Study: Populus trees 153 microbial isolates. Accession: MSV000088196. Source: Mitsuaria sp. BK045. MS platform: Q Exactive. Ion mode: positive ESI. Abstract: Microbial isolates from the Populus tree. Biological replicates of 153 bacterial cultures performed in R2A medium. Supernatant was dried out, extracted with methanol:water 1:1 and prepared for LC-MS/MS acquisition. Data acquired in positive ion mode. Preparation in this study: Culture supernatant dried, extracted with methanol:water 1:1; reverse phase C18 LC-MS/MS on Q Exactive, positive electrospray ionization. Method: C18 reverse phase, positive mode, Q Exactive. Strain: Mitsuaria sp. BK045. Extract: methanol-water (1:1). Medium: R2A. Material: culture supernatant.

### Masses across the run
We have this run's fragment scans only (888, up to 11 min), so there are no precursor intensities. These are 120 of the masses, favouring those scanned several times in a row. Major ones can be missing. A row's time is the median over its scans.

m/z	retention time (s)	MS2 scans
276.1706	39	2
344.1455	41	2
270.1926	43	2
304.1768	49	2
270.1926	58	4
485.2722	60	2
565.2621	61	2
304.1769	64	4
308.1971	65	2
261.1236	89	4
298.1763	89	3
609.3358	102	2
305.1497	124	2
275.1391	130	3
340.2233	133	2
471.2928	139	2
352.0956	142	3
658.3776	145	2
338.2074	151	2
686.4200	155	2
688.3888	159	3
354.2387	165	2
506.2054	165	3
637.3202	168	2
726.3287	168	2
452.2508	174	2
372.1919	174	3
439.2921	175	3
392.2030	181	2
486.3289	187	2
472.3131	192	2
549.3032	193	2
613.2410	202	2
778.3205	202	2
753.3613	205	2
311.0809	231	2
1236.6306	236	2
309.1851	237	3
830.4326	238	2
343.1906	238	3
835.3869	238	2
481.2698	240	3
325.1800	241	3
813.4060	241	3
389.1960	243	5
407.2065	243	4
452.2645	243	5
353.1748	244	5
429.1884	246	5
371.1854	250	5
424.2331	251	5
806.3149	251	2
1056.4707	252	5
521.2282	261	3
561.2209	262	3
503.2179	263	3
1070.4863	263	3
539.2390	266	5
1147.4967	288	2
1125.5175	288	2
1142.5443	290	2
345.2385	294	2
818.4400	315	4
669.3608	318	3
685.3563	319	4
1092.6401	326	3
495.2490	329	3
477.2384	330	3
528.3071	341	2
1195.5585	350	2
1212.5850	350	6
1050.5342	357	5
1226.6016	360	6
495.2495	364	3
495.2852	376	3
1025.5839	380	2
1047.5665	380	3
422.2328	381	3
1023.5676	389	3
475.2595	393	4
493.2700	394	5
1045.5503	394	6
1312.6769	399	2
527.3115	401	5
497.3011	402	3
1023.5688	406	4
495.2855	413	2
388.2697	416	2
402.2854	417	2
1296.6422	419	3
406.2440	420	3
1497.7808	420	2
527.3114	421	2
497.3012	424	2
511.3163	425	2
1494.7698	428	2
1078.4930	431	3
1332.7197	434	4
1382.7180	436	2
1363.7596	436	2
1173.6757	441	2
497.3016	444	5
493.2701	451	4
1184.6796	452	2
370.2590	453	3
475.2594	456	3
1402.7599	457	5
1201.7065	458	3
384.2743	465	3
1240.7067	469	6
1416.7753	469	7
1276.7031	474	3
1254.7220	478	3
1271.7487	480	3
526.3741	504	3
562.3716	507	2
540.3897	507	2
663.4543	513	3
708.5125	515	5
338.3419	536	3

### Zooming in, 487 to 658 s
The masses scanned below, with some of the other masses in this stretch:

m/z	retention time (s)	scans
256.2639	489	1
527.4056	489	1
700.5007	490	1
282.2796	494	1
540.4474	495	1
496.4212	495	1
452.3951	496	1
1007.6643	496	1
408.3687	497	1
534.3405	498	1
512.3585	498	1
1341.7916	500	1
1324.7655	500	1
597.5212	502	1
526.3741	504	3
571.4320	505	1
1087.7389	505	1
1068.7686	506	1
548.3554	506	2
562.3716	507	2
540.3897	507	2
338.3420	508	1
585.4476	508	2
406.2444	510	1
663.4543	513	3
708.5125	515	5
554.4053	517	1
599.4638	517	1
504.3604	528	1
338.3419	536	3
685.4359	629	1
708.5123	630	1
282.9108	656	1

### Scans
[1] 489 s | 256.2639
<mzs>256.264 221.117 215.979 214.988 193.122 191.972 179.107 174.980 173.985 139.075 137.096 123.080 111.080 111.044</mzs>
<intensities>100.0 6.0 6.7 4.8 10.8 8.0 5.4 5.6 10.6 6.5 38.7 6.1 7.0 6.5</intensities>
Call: Tentative composition C16H34NO+. Possibly formed in the source.

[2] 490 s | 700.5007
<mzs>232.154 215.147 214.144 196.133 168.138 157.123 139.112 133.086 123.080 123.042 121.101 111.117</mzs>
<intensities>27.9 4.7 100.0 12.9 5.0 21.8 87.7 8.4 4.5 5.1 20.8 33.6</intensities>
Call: Low-mass fragments fit 157.123 C9H17O2+, 139.112 C9H15O+, 133.086 C6H13O3+, 121.101 C9H13+, 111.117 C8H15+. No confident formula. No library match.

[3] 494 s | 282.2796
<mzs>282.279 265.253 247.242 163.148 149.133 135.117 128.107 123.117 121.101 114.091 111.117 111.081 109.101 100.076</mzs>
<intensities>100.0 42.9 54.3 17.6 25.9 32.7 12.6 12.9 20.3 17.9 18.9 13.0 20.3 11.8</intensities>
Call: A weak lead: FA 18:1 amide, C18H35NO, [M+H]+.
Assigned peaks: 100.076 C5H10NO+; 109.101 C8H13+; 111.081 C7H11O+; 111.117 C8H15+; 114.091 C6H12NO+; 121.101 C9H13+; 123.117 C9H15+; 128.107 C7H14NO+; 135.117 C10H15+; 149.133 C11H17+; 247.242 C18H31+; 265.253 C18H33O+; 282.279 C18H36NO+ (precursor)

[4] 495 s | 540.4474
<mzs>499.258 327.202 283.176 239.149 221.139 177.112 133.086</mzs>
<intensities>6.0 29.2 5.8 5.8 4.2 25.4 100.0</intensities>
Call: [M+NH4]+ of C28H58O8; a weak lead is CCCCCCCCCCCCCCOCCOCCOCCOCCOCCOCCOCCO or something close to it.
Assigned peaks: 239.149 C10H23O6+; 283.176 C12H27O7+; 327.202 C14H31O8+

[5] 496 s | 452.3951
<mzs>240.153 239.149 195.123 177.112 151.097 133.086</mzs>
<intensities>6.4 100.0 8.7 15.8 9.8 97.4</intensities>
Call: C24H54NO6+; most likely C24H50O6 as [M+NH4]+. No structure assigned.
Assigned peaks: 151.097 C6H15O4+; 195.123 C8H19O5+; 239.149 C10H23O6+

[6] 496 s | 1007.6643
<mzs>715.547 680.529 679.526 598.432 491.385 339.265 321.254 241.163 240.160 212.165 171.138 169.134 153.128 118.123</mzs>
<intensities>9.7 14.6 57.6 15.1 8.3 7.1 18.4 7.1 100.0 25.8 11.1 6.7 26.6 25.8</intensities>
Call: [M+H]+ of C51H94N2O17; a weak lead is CCCCCCCC(CC(=O)NC(CO)C(=O)NC(CO)CC(C)C)OC(=O)CC(CCCCCCC)OC(=O)CC(CCCCCCC)OC1OC(C)C(O)C(OC2OC(C)C(O)C(O)C2O)C1O or something close to it. Class: Fatty Acyls.
Chance of each structure for C51H94N2O17 [M+H]+: CCCCCCCC(CC(=O)NC(CO)C(=O)NC(CO)CC(C)C)OC(=O)CC(CCCCCCC)OC(=O)CC(CCCCCCC)OC1OC(C)C(O)C(OC2OC(C)C(O)C(O)C2O)C1O, p=19%; something else, p=81%
Assigned peaks: 118.123 C6H16NO+; 153.128 C10H17O+; 169.134 C9H17N2O+; 171.138 C10H19O2+; 212.165 C12H22NO2+; 240.160 C13H22NO3+; 321.254 C19H33N2O2+; 339.265 C19H35N2O3+; 491.385 C29H51N2O4+; 598.432 C33H60NO8+; 679.526 C39H71N2O7+; 715.547 C39H75N2O9+

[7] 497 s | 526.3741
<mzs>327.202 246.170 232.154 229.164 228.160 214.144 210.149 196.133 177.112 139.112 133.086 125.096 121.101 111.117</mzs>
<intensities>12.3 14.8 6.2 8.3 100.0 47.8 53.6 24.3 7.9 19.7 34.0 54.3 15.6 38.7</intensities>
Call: Tentative composition C29H52NO7+.
Chance of each structure for C29H48O7 [M+NH4]+: Rapisterone C, CCC(CC(O)C(C)(O)C1CCC2(O)C3=CC(=O)C4CC(O)C(O)CC4(C)C3CCC12C)C(C)(C)O, p=15%; COC(CCC(C)(C)O)C(C)(O)C1CCC2(OC)C3=CC(=O)C4CC(O)C(O)CC4(C)C3CCC12C, p=4%; COC(CCC(C)(C)OC)C(C)(O)C1CCC2(O)C3=CC(=O)C4CC(O)C(O)CC4(C)C3CCC12C, p=4%; something else, p=77%
Assigned peaks: 111.117 C8H15+; 121.101 C9H13+; 125.096 C8H13O+; 139.112 C9H15O+; 196.133 C11H18NO2+; 210.149 C12H20NO2+; 214.144 C11H20NO3+; 228.160 C12H22NO3+; 232.154 C11H22NO4+; 246.170 C12H24NO4+

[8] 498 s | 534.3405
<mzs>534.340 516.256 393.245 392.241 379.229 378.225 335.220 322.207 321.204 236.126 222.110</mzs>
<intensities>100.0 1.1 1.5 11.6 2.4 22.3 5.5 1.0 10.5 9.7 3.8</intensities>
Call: C28H49NNaO7+; most likely C28H49NO7 as [M+Na]+. No structure assigned.
Assigned peaks: 222.110 C10H17NNaO3+; 236.126 C11H19NNaO3+; 321.204 C17H30NaO4+; 335.220 C18H32NaO4+; 378.225 C19H33NNaO5+; 392.241 C20H35NNaO5+; 534.340 C28H49NNaO7+ (precursor)

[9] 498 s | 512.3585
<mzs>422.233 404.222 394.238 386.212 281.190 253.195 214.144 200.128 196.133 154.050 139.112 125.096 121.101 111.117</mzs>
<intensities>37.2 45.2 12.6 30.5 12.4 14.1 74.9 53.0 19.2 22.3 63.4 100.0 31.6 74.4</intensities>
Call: Comes out with scan 8, and together they fit one molecule, C28H49NO7, as [M+Na]+ there and [M+H]+ here. So this ion is probably C28H50NO7+.
Assigned peaks: 111.117 C8H15+; 121.101 C9H13+; 125.096 C8H13O+; 139.112 C9H15O+; 154.050 C7H8NO3+; 196.133 C11H18NO2+; 200.128 C10H18NO3+; 214.144 C11H20NO3+; 253.195 C19H25+; 281.190 C20H25O+

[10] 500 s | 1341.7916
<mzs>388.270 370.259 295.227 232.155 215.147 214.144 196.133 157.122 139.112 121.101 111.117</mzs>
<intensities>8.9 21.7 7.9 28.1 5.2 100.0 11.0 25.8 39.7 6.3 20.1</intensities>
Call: Low-mass fragments fit 157.122 C9H17O2+, 139.112 C9H15O+, 121.101 C9H13+, 111.117 C8H15+. No confident formula. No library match.

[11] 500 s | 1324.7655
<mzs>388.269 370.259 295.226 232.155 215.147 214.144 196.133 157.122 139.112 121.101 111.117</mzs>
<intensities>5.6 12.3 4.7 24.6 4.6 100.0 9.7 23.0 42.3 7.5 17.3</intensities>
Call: Low-mass fragments fit 157.122 C9H17O2+, 139.112 C9H15O+, 121.101 C9H13+, 111.117 C8H15+. No confident formula. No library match.

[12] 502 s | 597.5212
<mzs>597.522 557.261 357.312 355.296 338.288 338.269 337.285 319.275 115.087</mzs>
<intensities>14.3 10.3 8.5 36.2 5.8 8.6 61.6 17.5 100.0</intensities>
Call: C35H69N2O5+; most likely C35H68N2O5 as [M+H]+. No structure assigned.
Chance of each structure for C35H68N2O5 [M+H]+: CCCCCCCCCCCCC(CC(=O)NC(CCCN)C(=O)O)OC(=O)CCCCCCCCCCCC(C)C (in silico), p=7%; CC(C)CCCCCCCCCCCC(=O)OC(CCCCCCCCCC(C)C)CC(=O)NC(CCCN)C(=O)O (in silico), p=5%; something else, p=88%
Assigned peaks: 115.087 C5H11N2O+; 319.275 C20H35N2O+; 337.285 C20H37N2O2+; 338.269 C20H36NO3+; 355.296 C20H39N2O3+; 357.312 C20H41N2O3+; 597.522 C35H69N2O5+ (precursor)

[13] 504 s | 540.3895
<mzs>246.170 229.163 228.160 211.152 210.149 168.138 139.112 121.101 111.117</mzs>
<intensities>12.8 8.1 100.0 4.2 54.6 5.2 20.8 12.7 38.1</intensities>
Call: Tentative composition C30H54NO7+.
Assigned peaks: 111.117 C8H15+; 121.101 C9H13+; 139.112 C9H15O+; 168.138 C10H18NO+; 210.149 C12H20NO2+; 228.160 C12H22NO3+; 246.170 C12H24NO4+

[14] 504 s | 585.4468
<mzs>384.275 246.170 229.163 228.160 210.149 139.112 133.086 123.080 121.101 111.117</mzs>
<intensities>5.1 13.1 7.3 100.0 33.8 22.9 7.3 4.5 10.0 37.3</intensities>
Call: Low-mass fragments fit 139.112 C9H15O+, 133.086 C6H13O3+, 121.101 C9H13+, 111.117 C8H15+. No confident formula. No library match.

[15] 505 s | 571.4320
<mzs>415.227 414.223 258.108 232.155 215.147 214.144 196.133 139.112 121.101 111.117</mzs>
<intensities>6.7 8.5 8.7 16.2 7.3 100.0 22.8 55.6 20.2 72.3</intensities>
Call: Tentative composition C31H59N2O7+.
Assigned peaks: 111.117 C8H15+; 121.101 C9H13+; 139.112 C9H15O+; 196.133 C11H18NO2+; 214.144 C11H20NO3+; 232.155 C11H22NO4+

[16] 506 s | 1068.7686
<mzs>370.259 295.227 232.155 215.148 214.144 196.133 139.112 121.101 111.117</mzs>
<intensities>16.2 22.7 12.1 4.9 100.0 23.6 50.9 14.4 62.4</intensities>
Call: Low-mass fragments fit 139.112 C9H15O+, 121.101 C9H13+, 111.117 C8H15+. No confident formula. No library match.

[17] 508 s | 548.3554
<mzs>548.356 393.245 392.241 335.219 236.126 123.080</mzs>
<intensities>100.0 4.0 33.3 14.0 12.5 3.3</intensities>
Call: C29H51NNaO7+; most likely C29H51NO7 as [M+Na]+. No structure assigned.
Assigned peaks: 123.080 C8H11O+; 236.126 C11H19NNaO3+; 335.219 C18H32NaO4+; 392.241 C20H35NNaO5+; 548.356 C29H51NNaO7+ (precursor)

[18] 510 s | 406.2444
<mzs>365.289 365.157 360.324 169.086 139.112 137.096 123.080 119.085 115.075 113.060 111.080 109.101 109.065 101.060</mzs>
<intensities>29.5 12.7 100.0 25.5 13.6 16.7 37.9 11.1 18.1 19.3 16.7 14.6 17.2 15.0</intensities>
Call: Low-mass fragments fit 139.112 C9H15O+, 137.096 C9H13O+, 123.080 C8H11O+, 119.085 C9H11+, 115.075 C6H11O2+, 113.060 C6H9O2+, 111.080 C7H11O+, 109.101 C8H13+, 109.065 C7H9O+, 101.060 C5H9O2+. No confident formula. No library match.

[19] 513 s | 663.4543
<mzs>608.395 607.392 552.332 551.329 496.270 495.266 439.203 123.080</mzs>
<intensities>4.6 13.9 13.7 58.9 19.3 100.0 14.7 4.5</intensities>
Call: Likely Tris(2,4-di-tert-butylphenyl)phosphate, CC(C)(C)c1ccc(OP(=O)(Oc2ccc(C(C)(C)C)cc2C(C)(C)C)Oc2ccc(C(C)(C)C)cc2C(C)(C)C)c(C(C)(C)C)c1 (C42H63O4P, [M+H]+). Class: Organic phosphoric acids and derivatives.
Chance of each structure for C42H63O4P [M+H]+: Tris(2,4-di-tert-butylphenyl)phosphate, CC(C)(C)c1ccc(OP(=O)(Oc2ccc(C(C)(C)C)cc2C(C)(C)C)Oc2ccc(C(C)(C)C)cc2C(C)(C)C)c(C(C)(C)C)c1, p=83%; something else, p=17%
Assigned peaks: 123.080 C8H11O+; 439.203 C26H32O4P+; 495.266 C30H40O4P+; 551.329 C34H48O4P+; 607.392 C38H56O4P+

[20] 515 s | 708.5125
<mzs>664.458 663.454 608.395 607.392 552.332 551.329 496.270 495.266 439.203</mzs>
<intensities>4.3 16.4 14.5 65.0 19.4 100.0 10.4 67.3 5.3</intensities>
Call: Losses from the precursor: C2H7N to 663.454. Tentative formulas, best first: C44H71NO4P+, score 0.11. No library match.

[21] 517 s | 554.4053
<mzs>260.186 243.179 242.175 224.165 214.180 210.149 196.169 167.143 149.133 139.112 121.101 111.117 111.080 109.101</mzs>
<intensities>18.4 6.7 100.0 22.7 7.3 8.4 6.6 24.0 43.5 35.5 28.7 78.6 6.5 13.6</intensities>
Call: Tentative composition C31H56NO7+.
Assigned peaks: 109.101 C8H13+; 111.080 C7H11O+; 111.117 C8H15+; 121.101 C9H13+; 139.112 C9H15O+; 149.133 C11H17+; 167.143 C11H19O+; 196.169 C12H22NO+; 210.149 C12H20NO2+; 214.180 C12H24NO2+; 224.165 C13H22NO2+; 242.175 C13H24NO3+; 260.186 C13H26NO4+

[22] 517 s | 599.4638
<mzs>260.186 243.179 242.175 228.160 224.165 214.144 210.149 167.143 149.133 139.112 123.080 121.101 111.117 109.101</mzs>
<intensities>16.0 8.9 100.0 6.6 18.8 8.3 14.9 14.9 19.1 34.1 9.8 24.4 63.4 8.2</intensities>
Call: Tentative formulas, best first: C33H63N2O7+, score 0.67. Under C33H63N2O7+: peaks explained: 260.186 C13H26NO4+, 242.175 C13H24NO3+, 228.160 C12H22NO3+, 224.165 C13H22NO2+, 214.144 C11H20NO3+, 210.149 C12H20NO2+, 167.143 C11H19O+, 149.133 C11H17+, 139.112 C9H15O+, 123.080 C8H11O+, 121.101 C9H13+, 111.117 C8H15+, 109.101 C8H13+. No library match.

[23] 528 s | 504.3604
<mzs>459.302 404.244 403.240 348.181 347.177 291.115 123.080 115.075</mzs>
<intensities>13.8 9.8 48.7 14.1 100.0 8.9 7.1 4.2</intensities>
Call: Losses from the precursor: C2H7N to 459.302. Low-mass fragments fit 123.080 C8H11O+. Tentative formulas, best first: C30H51NO3P+, score 0.10. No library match.

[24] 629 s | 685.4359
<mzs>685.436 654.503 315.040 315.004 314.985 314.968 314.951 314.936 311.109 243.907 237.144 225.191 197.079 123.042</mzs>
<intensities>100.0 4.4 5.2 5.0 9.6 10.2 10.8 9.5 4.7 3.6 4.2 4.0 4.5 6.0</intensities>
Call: Ion formula C42H63NaO4P+; adduct and structure open. This ion alone may not settle the call.

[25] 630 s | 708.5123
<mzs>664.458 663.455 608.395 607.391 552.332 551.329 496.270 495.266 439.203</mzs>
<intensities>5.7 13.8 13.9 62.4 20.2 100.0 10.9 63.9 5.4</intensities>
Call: Losses from the precursor: C2H7N to 663.455. Tentative formulas, best first: C44H71NO4P+, score 0.17. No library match.

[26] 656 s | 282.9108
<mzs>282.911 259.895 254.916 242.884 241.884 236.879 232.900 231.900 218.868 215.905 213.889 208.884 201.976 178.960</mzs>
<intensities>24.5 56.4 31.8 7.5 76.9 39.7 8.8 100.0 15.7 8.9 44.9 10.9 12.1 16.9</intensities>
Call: Reads as inorganic or metal-containing ion.

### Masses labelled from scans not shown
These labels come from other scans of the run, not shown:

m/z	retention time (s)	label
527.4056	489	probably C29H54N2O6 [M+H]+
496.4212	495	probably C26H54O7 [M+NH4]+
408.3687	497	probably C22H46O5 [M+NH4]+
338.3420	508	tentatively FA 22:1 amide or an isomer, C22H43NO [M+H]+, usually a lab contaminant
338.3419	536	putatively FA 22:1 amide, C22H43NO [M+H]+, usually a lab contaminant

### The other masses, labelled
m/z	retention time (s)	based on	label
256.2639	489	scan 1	tentatively C16H34NO+
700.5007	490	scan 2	unknown
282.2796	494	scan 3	tentatively FA 18:1 amide, C18H35NO [M+H]+, usually a lab contaminant
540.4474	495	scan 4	tentatively CCCCCCCCCCCCCCOCCOCCOCCOCCOCCOCCOCCO or an isomer, C28H58O8 [M+NH4]+, usually a lab contaminant
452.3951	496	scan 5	probably C24H50O6 [M+NH4]+
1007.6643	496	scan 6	tentatively CCCCCCCC(CC(=O)NC(CO)C(=O)NC(CO)CC(C)C)OC(=O)CC(CCCCCCC)OC(=O)CC(CCCCCCC)OC1OC(C)C(O)C(OC2OC(C)C(O)C(O)C2O)C1O or an isomer, C51H94N2O17 [M+H]+
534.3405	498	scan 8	probably C28H49NO7 [M+Na]+
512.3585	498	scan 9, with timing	probably [M+H]+ of the molecule that gives 534.3405 (C28H49NO7)
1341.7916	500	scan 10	unknown
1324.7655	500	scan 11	unknown
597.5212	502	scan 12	probably C35H68N2O5 [M+H]+
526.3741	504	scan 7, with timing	probably [M+H]+ of the molecule that gives 548.3554 (C29H51NO7)
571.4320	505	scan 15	tentatively C31H59N2O7+
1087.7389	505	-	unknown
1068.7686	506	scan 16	unknown
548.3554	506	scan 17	probably C29H51NO7 [M+Na]+
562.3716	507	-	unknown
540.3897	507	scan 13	tentatively C30H54NO7+
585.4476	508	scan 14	unknown
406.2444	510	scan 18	unknown
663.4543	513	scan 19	likely Tris(2,4-di-tert-butylphenyl)phosphate, C42H63O4P [M+H]+, usually a lab contaminant
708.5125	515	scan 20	unknown
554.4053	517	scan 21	tentatively C31H56NO7+
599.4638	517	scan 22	unknown
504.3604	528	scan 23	unknown
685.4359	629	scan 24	probably C42H63NaO4P+
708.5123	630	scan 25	unknown
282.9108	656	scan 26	probably an inorganic or metal-containing ion

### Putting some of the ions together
- At 498 s, 2 masses probably come from one molecule, C28H49NO7: 534.3405 [M+Na]+ and 512.3585 [M+H]+.
- At 506 s, 2 masses probably come from one molecule, C29H51NO7: 548.3554 [M+Na]+ and 526.3741 [M+H]+.